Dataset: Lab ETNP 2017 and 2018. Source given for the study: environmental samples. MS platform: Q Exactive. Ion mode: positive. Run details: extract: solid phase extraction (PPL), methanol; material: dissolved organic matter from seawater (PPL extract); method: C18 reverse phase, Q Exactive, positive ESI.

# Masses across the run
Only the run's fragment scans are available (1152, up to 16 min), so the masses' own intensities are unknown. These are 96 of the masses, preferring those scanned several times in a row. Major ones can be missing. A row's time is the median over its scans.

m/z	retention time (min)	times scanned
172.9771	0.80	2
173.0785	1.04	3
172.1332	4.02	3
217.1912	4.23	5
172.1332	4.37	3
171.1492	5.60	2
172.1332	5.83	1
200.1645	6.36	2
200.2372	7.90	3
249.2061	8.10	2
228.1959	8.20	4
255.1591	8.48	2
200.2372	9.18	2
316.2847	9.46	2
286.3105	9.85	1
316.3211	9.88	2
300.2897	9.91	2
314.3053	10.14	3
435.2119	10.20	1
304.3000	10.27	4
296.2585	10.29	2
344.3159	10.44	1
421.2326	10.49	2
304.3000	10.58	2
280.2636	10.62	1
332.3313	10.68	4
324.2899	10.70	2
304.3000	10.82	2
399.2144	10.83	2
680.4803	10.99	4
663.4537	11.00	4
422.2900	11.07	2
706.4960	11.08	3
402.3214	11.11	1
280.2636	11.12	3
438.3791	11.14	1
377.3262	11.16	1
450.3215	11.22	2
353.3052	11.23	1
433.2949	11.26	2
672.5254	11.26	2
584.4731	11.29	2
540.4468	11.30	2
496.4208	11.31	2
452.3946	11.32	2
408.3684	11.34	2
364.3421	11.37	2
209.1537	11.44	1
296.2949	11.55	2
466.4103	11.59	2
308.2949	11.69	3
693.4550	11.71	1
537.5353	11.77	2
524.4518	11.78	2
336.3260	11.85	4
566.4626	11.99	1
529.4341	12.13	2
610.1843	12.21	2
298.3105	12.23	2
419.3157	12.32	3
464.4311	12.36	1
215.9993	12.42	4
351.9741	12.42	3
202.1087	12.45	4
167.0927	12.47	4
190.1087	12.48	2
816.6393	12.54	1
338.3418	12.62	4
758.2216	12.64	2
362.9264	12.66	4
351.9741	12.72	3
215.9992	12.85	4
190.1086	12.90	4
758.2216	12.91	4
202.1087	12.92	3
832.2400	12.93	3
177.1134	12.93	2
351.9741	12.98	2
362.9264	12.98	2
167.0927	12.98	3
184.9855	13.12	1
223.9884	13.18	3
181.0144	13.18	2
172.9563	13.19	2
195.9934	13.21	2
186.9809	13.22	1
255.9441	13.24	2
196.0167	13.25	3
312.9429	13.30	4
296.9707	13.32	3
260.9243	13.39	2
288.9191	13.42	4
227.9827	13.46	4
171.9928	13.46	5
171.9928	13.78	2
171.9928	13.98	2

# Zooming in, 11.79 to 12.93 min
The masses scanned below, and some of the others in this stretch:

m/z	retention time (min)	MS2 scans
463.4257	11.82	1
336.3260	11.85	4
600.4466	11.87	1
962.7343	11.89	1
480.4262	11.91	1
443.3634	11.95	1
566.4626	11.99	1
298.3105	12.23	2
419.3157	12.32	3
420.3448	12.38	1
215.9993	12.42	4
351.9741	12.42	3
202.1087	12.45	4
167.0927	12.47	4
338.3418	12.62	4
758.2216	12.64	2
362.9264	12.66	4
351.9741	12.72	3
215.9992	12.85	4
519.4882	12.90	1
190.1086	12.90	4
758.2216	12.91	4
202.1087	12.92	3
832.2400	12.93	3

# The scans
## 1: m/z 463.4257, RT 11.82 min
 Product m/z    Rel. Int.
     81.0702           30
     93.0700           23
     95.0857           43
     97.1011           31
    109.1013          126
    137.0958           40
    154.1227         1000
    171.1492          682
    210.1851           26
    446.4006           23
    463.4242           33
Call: Ion formula C29H55N2O2+; adduct and structure open. Estimated probability 0.99.
Peak formulas, by exact mass:
- 95.0857 C7H11+
- 109.1013 C8H13+
- 137.0958 C9H13O+
- 154.1227 C9H16NO+
- 171.1492 C9H19N2O+
- 463.4242 C29H55N2O2+ (precursor)

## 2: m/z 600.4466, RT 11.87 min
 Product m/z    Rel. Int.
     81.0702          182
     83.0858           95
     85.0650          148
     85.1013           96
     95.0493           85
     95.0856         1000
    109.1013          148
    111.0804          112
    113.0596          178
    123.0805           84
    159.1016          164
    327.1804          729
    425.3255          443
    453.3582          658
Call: Ion formula probably C33H62NO8+.
Peak formulas, by exact mass:
- 81.0702 C6H9+
- 83.0858 C6H11+
- 85.0650 C5H9O+
- 85.1013 C6H13+
- 95.0493 C6H7O+
- 95.0856 C7H11+
- 109.1013 C8H13+
- 111.0804 C7H11O+
- 113.0596 C6H9O2+
- 123.0805 C8H11O+
- 159.1016 C8H15O3+
- 327.1804 C17H27O6+
- 425.3255 C25H45O5+
- 453.3582 C27H49O5+

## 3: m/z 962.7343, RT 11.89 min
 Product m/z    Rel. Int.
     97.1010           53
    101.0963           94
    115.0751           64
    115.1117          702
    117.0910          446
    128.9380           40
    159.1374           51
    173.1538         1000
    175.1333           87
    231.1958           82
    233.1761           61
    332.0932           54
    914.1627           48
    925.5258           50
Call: Ion formula probably C49H104NO16+. Estimated probability 0.50.
Structure candidates for C49H100O16 [M+NH4]+, most likely first:
- 0.13 CCCCOCC(C)OCC(C)OCC(C)OCC(C)OCC(C)OCC(C)OCC(C)OCC(C)OCC(C)OCC(C)OCC(C)OCC(C)OCC(C)OCC(C)OCC(C)O (in silico)
- 0.87 none of these
Peak formulas, by exact mass:
- 97.1010 C7H13+
- 101.0963 C6H13O+
- 115.0751 C6H11O2+
- 115.1117 C7H15O+
- 117.0910 C6H13O2+
- 159.1374 C9H19O2+
- 173.1538 C10H21O2+
- 175.1333 C9H19O3+
- 231.1958 C13H27O3+

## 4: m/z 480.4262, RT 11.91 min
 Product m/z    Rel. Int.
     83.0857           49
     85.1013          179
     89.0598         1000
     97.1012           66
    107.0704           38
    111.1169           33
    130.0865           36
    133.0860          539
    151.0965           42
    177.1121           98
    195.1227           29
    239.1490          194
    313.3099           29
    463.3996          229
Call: Tentatively 2-[2-[2-[2-(2-hexadecoxyethoxy)ethoxy]ethoxy]ethoxy]ethanol, CCCCCCCCCCCCCCCCOCCOCCOCCOCCOCCO or a related isomer (C26H54O6, [M+NH4]+). Estimated probability 0.69. Class: Organooxygen compounds.
Peak formulas, by exact mass:
- 83.0857 C6H11+
- 85.1013 C6H13+
- 97.1012 C7H13+
- 151.0965 C6H15O4+
- 239.1490 C10H23O6+
- 463.3996 C26H55O6+ loss of NH3

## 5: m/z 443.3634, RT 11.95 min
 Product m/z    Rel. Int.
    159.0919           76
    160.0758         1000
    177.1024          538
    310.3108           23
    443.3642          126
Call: C28H47N2O2+; most likely C28H46N2O2 as [M+H]+. No structure assigned. Estimated probability 0.98.
Peak formulas, by exact mass:
- 159.0919 C10H11N2+
- 160.0758 C10H10NO+
- 177.1024 C10H13N2O+
- 443.3642 C28H47N2O2+ (precursor)

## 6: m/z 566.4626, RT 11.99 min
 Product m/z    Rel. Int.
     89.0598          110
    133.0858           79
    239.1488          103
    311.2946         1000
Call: C30H64NO8+; most likely C30H60O8 as [M+NH4]+. No structure assigned. Estimated probability 0.98. Class: Fatty Acyls.
Structure candidates for C30H60O8 [M+NH4]+, most likely first:
- 0.26 CCCCCCCCCCCCCCCCCC(=O)OCCOCCOCCOCCOCCOCCO
- 0.05 CCCCCCCCCCCCCCCCC(CCOCCOCCOCCOCCOCCO)C(=O)O
- 0.69 none of these
Peak formulas, by exact mass:
- 239.1488 C10H23O6+
- 311.2946 C20H39O2+

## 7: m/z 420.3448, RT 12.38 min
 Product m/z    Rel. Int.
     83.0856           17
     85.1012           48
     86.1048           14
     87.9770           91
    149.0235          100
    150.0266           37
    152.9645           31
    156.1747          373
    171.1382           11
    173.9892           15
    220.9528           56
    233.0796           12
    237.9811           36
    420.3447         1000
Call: Ion formula C24H47NNaO3+; adduct and structure open. This ion alone may not settle the call. Estimated probability 0.98.
Peak formulas, by exact mass:
- 83.0856 C6H11+
- 85.1012 C6H13+
- 156.1747 C10H22N+
- 420.3447 C24H47NNaO3+ (precursor)

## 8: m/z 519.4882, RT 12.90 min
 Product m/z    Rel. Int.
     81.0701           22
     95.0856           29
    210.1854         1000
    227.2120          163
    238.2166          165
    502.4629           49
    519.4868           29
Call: Ion formula C33H63N2O2+; adduct and structure open. Estimated probability 0.97.
Peak formulas, by exact mass:
- 210.1854 C13H24NO+
- 227.2120 C13H27N2O+
- 238.2166 C15H28NO+
- 502.4629 C33H60NO2+ loss of NH3
- 519.4868 C33H63N2O2+ (precursor)

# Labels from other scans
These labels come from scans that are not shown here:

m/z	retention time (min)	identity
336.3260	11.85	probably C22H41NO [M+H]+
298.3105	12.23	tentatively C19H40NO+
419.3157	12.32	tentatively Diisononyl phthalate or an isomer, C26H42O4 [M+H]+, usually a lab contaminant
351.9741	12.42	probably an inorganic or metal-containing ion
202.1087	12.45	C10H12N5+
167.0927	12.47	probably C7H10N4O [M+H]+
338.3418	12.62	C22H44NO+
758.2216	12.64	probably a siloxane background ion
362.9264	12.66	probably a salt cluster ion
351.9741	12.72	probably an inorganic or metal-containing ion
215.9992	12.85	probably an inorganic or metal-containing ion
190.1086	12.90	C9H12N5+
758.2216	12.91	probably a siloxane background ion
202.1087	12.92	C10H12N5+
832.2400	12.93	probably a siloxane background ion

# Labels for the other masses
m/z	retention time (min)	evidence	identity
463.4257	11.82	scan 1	C29H55N2O2+
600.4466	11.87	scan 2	tentatively C33H62NO8+
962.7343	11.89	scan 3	tentatively C49H104NO16+
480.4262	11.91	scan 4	tentatively 2-[2-[2-[2-(2-hexadecoxyethoxy)ethoxy]ethoxy]ethoxy]ethanol or an isomer, C26H54O6 [M+NH4]+, usually a lab contaminant
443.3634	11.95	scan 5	probably C28H46N2O2 [M+H]+
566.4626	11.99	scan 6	probably C30H60O8 [M+NH4]+
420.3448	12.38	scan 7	probably C24H47NNaO3+
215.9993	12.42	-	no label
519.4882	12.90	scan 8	C33H63N2O2+